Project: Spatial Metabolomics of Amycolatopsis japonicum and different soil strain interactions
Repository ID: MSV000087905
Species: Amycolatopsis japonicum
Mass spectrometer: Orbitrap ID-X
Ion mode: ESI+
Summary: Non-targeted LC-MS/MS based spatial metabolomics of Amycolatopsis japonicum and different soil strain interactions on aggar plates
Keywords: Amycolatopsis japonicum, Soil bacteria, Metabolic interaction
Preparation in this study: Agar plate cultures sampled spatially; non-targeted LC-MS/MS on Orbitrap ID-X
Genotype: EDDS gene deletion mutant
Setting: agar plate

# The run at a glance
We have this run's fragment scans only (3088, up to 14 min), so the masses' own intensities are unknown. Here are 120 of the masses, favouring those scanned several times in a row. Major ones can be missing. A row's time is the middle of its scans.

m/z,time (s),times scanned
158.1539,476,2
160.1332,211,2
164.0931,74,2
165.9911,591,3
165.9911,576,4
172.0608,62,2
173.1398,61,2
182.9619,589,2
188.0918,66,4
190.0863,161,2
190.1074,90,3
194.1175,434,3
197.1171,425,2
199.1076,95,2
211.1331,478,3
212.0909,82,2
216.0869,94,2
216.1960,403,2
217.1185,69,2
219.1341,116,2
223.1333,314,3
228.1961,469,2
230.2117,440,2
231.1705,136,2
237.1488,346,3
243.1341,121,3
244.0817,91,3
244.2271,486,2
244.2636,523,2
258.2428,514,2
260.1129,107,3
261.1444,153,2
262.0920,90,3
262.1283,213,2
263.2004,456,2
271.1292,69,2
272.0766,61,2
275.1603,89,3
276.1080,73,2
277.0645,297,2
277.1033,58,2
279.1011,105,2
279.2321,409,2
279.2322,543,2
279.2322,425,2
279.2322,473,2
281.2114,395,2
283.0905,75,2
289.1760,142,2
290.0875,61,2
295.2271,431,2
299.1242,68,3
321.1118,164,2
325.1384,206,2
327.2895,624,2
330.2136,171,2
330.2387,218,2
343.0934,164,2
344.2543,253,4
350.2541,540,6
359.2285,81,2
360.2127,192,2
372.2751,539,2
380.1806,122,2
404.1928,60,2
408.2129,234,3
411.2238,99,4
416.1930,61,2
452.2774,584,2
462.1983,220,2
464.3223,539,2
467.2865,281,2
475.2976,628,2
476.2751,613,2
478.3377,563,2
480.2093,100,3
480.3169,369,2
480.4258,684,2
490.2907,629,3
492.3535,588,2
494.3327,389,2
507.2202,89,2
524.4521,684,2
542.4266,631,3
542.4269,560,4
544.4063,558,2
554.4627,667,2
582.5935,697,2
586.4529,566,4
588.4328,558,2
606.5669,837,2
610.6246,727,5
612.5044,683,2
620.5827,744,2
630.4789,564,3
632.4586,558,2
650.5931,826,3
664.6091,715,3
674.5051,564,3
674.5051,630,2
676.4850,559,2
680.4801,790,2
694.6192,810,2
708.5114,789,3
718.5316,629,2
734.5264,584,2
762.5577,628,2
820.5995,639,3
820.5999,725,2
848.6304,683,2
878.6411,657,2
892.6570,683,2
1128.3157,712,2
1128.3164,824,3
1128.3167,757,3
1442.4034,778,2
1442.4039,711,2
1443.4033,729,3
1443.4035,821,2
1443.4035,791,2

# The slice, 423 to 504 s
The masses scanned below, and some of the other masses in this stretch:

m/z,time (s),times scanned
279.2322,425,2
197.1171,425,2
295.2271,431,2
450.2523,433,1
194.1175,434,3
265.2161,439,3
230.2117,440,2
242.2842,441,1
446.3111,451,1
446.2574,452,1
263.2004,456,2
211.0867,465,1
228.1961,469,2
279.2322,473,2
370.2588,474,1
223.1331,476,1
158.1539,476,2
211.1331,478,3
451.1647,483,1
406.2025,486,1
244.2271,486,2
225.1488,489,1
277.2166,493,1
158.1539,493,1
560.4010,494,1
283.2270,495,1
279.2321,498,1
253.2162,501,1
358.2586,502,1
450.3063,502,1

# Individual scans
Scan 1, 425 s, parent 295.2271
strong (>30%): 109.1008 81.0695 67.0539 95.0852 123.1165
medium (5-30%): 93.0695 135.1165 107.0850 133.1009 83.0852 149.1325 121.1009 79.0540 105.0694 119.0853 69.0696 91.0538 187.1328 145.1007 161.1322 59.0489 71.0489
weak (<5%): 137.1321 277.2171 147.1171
Composition C18H31O3+; not identified further. Confidence 1.00.
Peak assignments:
m/z 187.1328 C10H19O3+
m/z 161.1322 C12H17+
m/z 149.1325 C11H17+
m/z 145.1007 C11H13+
m/z 135.1165 C10H15+
m/z 133.1009 C10H13+
m/z 123.1165 C9H15+
m/z 121.1009 C9H13+
m/z 119.0853 C9H11+
m/z 109.1008 C8H13+
m/z 107.0850 C8H11+
m/z 105.0694 C8H9+
m/z 95.0852 C7H11+
m/z 93.0695 C7H9+
m/z 91.0538 C7H7+
m/z 83.0852 C6H11+
m/z 81.0695 C6H9+
m/z 79.0540 C6H7+
m/z 71.0489 C4H7O+
m/z 69.0696 C5H9+
m/z 67.0539 C5H7+
m/z 59.0489 C3H7O+

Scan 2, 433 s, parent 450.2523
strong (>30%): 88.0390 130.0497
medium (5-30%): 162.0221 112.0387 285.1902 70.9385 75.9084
Formula candidates: C21H40NO7S+, score 0.29. Small ions: 130.0497 C5H8NO3+, 112.0387 C5H6NO2+, 88.0390 C3H6NO2+.

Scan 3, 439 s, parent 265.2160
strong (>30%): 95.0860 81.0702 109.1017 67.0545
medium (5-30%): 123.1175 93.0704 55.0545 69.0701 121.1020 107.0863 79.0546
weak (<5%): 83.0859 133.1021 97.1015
Composition C17H29O2+; not identified further. Confidence 1.00. Likely class: Fatty Acyls.
Peak assignments:
m/z 123.1175 C9H15+
m/z 121.1020 C9H13+
m/z 109.1017 C8H13+
m/z 107.0863 C8H11+
m/z 95.0860 C7H11+
m/z 93.0704 C7H9+
m/z 83.0859 C6H11+
m/z 81.0702 C6H9+
m/z 79.0546 C6H7+
m/z 69.0701 C5H9+
m/z 67.0545 C5H7+
m/z 55.0545 C4H7+

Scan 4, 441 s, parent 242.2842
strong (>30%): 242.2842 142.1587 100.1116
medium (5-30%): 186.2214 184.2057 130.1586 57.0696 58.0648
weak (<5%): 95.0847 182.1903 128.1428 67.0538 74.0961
Putatively Tetrabutylammonium (C16H36N, [M]+): CCCC[N+](CCCC)(CCCC)CCCC. Class: Organic nitrogen compounds > Organonitrogen compounds.
Peak assignments:
m/z 242.2842 precursor
m/z 186.2214 C12H28N+ (C4H8 lost)
m/z 184.2057 C12H26N+ (C4H10 lost)
m/z 142.1587 C9H20N+
m/z 130.1586 C8H20N+
m/z 128.1428 C8H18N+
m/z 100.1116 C6H14N+
m/z 74.0961 C4H12N+

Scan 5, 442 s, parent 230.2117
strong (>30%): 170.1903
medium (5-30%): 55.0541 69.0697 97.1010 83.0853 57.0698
Ion C13H28NO2+, likely [M+H]+ of C13H27NO2; structure open. Confidence 0.98. Likely class: Carboxylic acids and derivatives.
Peak assignments:
m/z 170.1903 C11H24N+ (C2H4O2 lost)
m/z 97.1010 C7H13+
m/z 83.0853 C6H11+
m/z 69.0697 C5H9+
m/z 57.0698 C4H9+
m/z 55.0541 C4H7+

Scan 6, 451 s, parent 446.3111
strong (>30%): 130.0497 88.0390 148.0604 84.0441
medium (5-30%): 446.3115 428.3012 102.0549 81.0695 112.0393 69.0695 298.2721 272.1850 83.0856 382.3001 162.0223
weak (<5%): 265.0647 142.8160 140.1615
Ion C23H44NO7+, likely [M+H]+ of C23H43NO7; structure open. Confidence 0.96. Likely class: Carboxylic acids and derivatives.
Peak assignments:
m/z 446.3115 precursor
m/z 428.3012 C23H42NO6+ (H2O lost)
m/z 272.1850 C14H26NO4+
m/z 148.0604 C5H10NO4+
m/z 130.0497 C5H8NO3+
m/z 112.0393 C5H6NO2+
m/z 102.0549 C4H8NO2+
m/z 88.0390 C3H6NO2+
m/z 84.0441 C4H6NO+
m/z 83.0856 C6H11+
m/z 81.0695 C6H9+
m/z 69.0695 C5H9+
Chance of each structure for C23H43NO7 [M+H]+:
CCCCCCC(O)CCCCCCCCC(O)CC(=O)NC(CCC(=O)O)C(=O)O (in silico) 5%
CCCCCC(OC(=O)CCC(N)C(=O)O)C(O)CCCCCCCCCCC(=O)O 5%
other 90%

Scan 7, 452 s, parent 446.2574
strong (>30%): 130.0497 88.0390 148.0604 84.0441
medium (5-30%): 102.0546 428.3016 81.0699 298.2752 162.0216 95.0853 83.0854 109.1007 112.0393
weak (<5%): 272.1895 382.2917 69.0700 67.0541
Formula candidates: C22H40NO6S+, score 0.78. Under C22H40NO6S+: assigned product ions: 162.0216 C5H8NO3S+, 148.0604 C5H10NO4+, 130.0497 C5H8NO3+, 112.0393 C5H6NO2+, 109.1007 C8H13+, 102.0546 C4H8NO2+, 95.0853 C7H11+, 88.0390 C3H6NO2+, 84.0441 C4H6NO+, 83.0854 C6H11+, 81.0699 C6H9+.

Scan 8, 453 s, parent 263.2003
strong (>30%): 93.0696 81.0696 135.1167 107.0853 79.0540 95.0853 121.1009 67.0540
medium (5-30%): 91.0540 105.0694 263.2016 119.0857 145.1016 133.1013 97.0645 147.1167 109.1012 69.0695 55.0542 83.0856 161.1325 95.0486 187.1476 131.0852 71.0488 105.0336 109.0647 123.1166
Tentatively the lipid FA 17:3;O (C17H28O3, [M+H-H2O]+). Confidence 0.56.
Peak assignments:
m/z 263.2016 precursor
m/z 187.1476 C14H19+ (C3H8O2 lost)
m/z 161.1325 C12H17+
m/z 147.1167 C11H15+
m/z 145.1016 C11H13+
m/z 135.1167 C10H15+
m/z 133.1013 C10H13+
m/z 131.0852 C10H11+
m/z 123.1166 C9H15+
m/z 121.1009 C9H13+
m/z 119.0857 C9H11+
m/z 109.1012 C8H13+
m/z 109.0647 C7H9O+
m/z 107.0853 C8H11+
m/z 105.0694 C8H9+
m/z 105.0336 C7H5O+
m/z 97.0645 C6H9O+
m/z 95.0853 C7H11+
m/z 95.0486 C6H7O+
m/z 93.0696 C7H9+
m/z 91.0540 C7H7+
m/z 83.0856 C6H11+
m/z 81.0696 C6H9+
m/z 79.0540 C6H7+
m/z 71.0488 C4H7O+
m/z 69.0695 C5H9+
m/z 67.0540 C5H7+
m/z 55.0542 C4H7+

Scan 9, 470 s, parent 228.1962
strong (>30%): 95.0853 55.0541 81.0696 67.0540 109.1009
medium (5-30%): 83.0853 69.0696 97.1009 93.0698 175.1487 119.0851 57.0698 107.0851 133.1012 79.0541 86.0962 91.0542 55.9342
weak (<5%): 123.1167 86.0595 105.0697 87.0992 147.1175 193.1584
Composition C13H26NO2+; not identified further. Confidence 1.00.
Peak assignments:
m/z 175.1487 C13H19+ (2 H2O + NH3 lost)
m/z 133.1012 C10H13+
m/z 123.1167 C9H15+
m/z 119.0851 C9H11+
m/z 109.1009 C8H13+
m/z 107.0851 C8H11+
m/z 97.1009 C7H13+
m/z 95.0853 C7H11+
m/z 93.0698 C7H9+
m/z 91.0542 C7H7+
m/z 86.0962 C5H12N+
m/z 86.0595 C4H8NO+
m/z 83.0853 C6H11+
m/z 81.0696 C6H9+
m/z 79.0541 C6H7+
m/z 69.0696 C5H9+
m/z 67.0540 C5H7+
m/z 57.0698 C4H9+
m/z 55.0541 C4H7+

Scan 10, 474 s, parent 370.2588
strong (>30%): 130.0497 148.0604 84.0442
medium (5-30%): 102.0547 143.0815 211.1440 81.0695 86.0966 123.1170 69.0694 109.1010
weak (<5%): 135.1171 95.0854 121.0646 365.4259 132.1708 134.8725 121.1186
Ion C20H36NO5+, likely [M+H]+ of C20H35NO5; structure open. Confidence 0.94. Likely class: Carboxylic acids and derivatives.
Peak assignments:
m/z 148.0604 C5H10NO4+
m/z 135.1171 C10H15+
m/z 130.0497 C5H8NO3+
m/z 123.1170 C9H15+
m/z 121.0646 C8H9O+
m/z 109.1010 C8H13+
m/z 102.0547 C4H8NO2+
m/z 95.0854 C7H11+
m/z 86.0966 C5H12N+
m/z 84.0442 C4H6NO+
m/z 81.0695 C6H9+
m/z 69.0694 C5H9+

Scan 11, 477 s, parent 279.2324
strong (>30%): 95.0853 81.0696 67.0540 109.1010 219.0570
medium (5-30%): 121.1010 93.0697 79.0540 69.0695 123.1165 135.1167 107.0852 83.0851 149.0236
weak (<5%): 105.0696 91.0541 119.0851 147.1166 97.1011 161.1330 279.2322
Composition C18H31O2+; not identified further. Confidence 1.00. Likely class: Fatty Acyls.
Peak assignments:
m/z 279.2322 precursor
m/z 135.1167 C10H15+
m/z 123.1165 C9H15+
m/z 121.1010 C9H13+
m/z 119.0851 C9H11+
m/z 109.1010 C8H13+
m/z 107.0852 C8H11+
m/z 105.0696 C8H9+
m/z 95.0853 C7H11+
m/z 93.0697 C7H9+
m/z 91.0541 C7H7+
m/z 83.0851 C6H11+
m/z 81.0696 C6H9+
m/z 79.0540 C6H7+
m/z 69.0695 C5H9+
m/z 67.0540 C5H7+

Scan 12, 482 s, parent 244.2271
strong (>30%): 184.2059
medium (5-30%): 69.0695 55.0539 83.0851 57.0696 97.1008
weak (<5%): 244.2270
Ion C14H30NO2+, likely [M+H]+ of C14H29NO2; structure open. Confidence 0.97.
Peak assignments:
m/z 244.2270 precursor
m/z 184.2059 C12H26N+ (C2H4O2 lost)
m/z 97.1008 C7H13+
m/z 83.0851 C6H11+
m/z 69.0695 C5H9+
m/z 57.0696 C4H9+
m/z 55.0539 C4H7+

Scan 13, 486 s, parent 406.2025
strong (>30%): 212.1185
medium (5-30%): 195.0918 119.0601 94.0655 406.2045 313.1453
Composition C26H24N5+; not identified further. Confidence 0.98. Likely class: Benzene and substituted derivatives.
Peak assignments:
m/z 406.2045 precursor
m/z 313.1453 C20H17N4+ (C6H7N lost)
m/z 212.1185 C13H14N3+
m/z 195.0918 C13H11N2+
m/z 119.0601 C7H7N2+
m/z 94.0655 C6H8N+

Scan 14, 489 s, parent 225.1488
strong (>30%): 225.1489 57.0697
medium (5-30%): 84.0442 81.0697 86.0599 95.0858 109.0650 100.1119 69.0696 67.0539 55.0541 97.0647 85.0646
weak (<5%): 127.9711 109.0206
Ion C13H21O3+, likely [M+H]+ of C13H20O3; structure open. Confidence 0.97. Likely class: Pyrans.
Peak assignments:
m/z 225.1489 precursor
m/z 109.0650 C7H9O+
m/z 97.0647 C6H9O+
m/z 95.0858 C7H11+
m/z 85.0646 C5H9O+
m/z 81.0697 C6H9+
m/z 69.0696 C5H9+
m/z 67.0539 C5H7+
m/z 57.0697 C4H9+
m/z 55.0541 C4H7+

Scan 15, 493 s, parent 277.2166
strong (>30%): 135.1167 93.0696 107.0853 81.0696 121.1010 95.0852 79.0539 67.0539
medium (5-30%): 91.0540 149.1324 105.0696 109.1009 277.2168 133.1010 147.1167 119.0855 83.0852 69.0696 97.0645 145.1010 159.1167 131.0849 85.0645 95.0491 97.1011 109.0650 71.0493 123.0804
Composition C18H29O2+; not identified further. Confidence 1.00.
Peak assignments:
m/z 277.2168 precursor
m/z 159.1167 C12H15+
m/z 149.1324 C11H17+
m/z 147.1167 C11H15+
m/z 145.1010 C11H13+
m/z 135.1167 C10H15+
m/z 133.1010 C10H13+
m/z 131.0849 C10H11+
m/z 123.0804 C8H11O+
m/z 121.1010 C9H13+
m/z 119.0855 C9H11+
m/z 109.1009 C8H13+
m/z 109.0650 C7H9O+
m/z 107.0853 C8H11+
m/z 105.0696 C8H9+
m/z 97.1011 C7H13+
m/z 97.0645 C6H9O+
m/z 95.0852 C7H11+
m/z 95.0491 C6H7O+
m/z 93.0696 C7H9+
m/z 91.0540 C7H7+
m/z 85.0645 C5H9O+
m/z 83.0852 C6H11+
m/z 81.0696 C6H9+
m/z 79.0539 C6H7+
m/z 71.0493 C4H7O+
m/z 69.0696 C5H9+
m/z 67.0539 C5H7+

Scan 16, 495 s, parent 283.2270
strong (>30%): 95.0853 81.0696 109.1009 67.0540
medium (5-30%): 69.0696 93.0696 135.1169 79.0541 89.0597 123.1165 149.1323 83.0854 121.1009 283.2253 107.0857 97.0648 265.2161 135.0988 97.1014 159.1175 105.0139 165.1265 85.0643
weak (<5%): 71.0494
Composition C17H31O3+; not identified further. Confidence 0.99.
Peak assignments:
m/z 283.2253 precursor
m/z 265.2161 C17H29O2+ (H2O lost)
m/z 165.1265 C11H17O+
m/z 149.1323 C11H17+
m/z 135.1169 C10H15+
m/z 123.1165 C9H15+
m/z 121.1009 C9H13+
m/z 109.1009 C8H13+
m/z 107.0857 C8H11+
m/z 97.1014 C7H13+
m/z 97.0648 C6H9O+
m/z 95.0853 C7H11+
m/z 93.0696 C7H9+
m/z 85.0643 C5H9O+
m/z 83.0854 C6H11+
m/z 81.0696 C6H9+
m/z 79.0541 C6H7+
m/z 71.0494 C4H7O+
m/z 69.0696 C5H9+
m/z 67.0540 C5H7+

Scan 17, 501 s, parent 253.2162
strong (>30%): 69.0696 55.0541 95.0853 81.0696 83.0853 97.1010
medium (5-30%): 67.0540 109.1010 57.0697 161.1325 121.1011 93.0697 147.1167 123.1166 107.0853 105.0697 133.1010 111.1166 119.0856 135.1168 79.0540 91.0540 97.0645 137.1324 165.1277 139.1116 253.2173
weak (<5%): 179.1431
Tentatively the lipid FA 16:1;O (C16H30O3, [M+H-H2O]+). Confidence 0.66.
Peak assignments:
m/z 253.2173 precursor
m/z 179.1431 C12H19O+ (C4H10O lost)
m/z 165.1277 C11H17O+ (C5H12O lost)
m/z 139.1116 C9H15O+
m/z 137.1324 C10H17+
m/z 135.1168 C10H15+
m/z 133.1010 C10H13+
m/z 123.1166 C9H15+
m/z 121.1011 C9H13+
m/z 119.0856 C9H11+
m/z 111.1166 C8H15+
m/z 109.1010 C8H13+
m/z 107.0853 C8H11+
m/z 105.0697 C8H9+
m/z 97.1010 C7H13+
m/z 97.0645 C6H9O+
m/z 95.0853 C7H11+
m/z 93.0697 C7H9+
m/z 91.0540 C7H7+
m/z 83.0853 C6H11+
m/z 81.0696 C6H9+
m/z 79.0540 C6H7+
m/z 69.0696 C5H9+
m/z 67.0540 C5H7+
m/z 57.0697 C4H9+
m/z 55.0541 C4H7+

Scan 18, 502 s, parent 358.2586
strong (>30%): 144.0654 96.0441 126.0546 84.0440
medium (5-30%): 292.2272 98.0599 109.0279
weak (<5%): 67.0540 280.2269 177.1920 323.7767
Composition C19H36NO5+; not identified further. Confidence 1.00. Likely class: Organooxygen compounds.
Peak assignments:
m/z 292.2272 C18H30NO2+
m/z 280.2269 C17H30NO2+ (C2H6O3 lost)
m/z 144.0654 C6H10NO3+
m/z 126.0546 C6H8NO2+
m/z 109.0279 C6H5O2+
m/z 98.0599 C5H8NO+
m/z 96.0441 C5H6NO+
m/z 84.0440 C4H6NO+
m/z 67.0540 C5H7+

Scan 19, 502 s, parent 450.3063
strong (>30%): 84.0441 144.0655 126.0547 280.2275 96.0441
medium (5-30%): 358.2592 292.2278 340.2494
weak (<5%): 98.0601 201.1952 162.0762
Ion C22H44NO8+, likely [M+H]+ of C22H43NO8; structure open. Confidence 0.99. Likely class: Organooxygen compounds.
Peak assignments:
m/z 358.2592 C19H36NO5+ (C3H8O3 lost)
m/z 144.0655 C6H10NO3+
m/z 126.0547 C6H8NO2+
m/z 98.0601 C5H8NO+
m/z 96.0441 C5H6NO+
m/z 84.0441 C4H6NO+
Chance of each structure for C22H43NO8 [M+H]+:
CCCCCCCCCCCCC(=O)NC1C(OCC(O)CO)OC(CO)C(O)C1O (in silico) 11%
other 89%

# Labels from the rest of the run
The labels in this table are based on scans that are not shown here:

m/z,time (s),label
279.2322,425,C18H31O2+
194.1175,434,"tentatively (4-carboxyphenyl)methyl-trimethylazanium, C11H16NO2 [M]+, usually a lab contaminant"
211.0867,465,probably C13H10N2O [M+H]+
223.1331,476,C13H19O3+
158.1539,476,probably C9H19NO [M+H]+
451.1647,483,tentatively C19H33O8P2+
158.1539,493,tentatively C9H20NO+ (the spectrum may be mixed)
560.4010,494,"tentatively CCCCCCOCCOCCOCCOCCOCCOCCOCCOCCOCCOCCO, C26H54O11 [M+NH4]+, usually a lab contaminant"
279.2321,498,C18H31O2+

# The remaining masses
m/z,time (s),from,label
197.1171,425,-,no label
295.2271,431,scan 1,C18H31O3+
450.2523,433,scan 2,no label
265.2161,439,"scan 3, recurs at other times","C17H29O2+ (perhaps background, or a peak's tail)"
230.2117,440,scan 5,probably C13H27NO2 [M+H]+
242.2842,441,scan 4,"putatively Tetrabutylammonium, C16H36N [M]+, usually a lab contaminant"
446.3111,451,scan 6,probably C23H43NO7 [M+H]+
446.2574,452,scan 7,no label
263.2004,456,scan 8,"tentatively FA 17:3;O, C17H28O3 [M+H-H2O]+"
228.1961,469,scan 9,C13H26NO2+
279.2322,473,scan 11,C18H31O2+
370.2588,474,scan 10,probably C20H35NO5 [M+H]+
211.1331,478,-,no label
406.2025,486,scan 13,C26H24N5+
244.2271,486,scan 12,probably C14H29NO2 [M+H]+
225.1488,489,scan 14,probably C13H20O3 [M+H]+
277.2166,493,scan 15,C18H29O2+
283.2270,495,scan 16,C17H31O3+
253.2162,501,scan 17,"tentatively FA 16:1;O, C16H30O3 [M+H-H2O]+"
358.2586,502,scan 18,C19H36NO5+
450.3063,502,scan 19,probably C22H43NO8 [M+H]+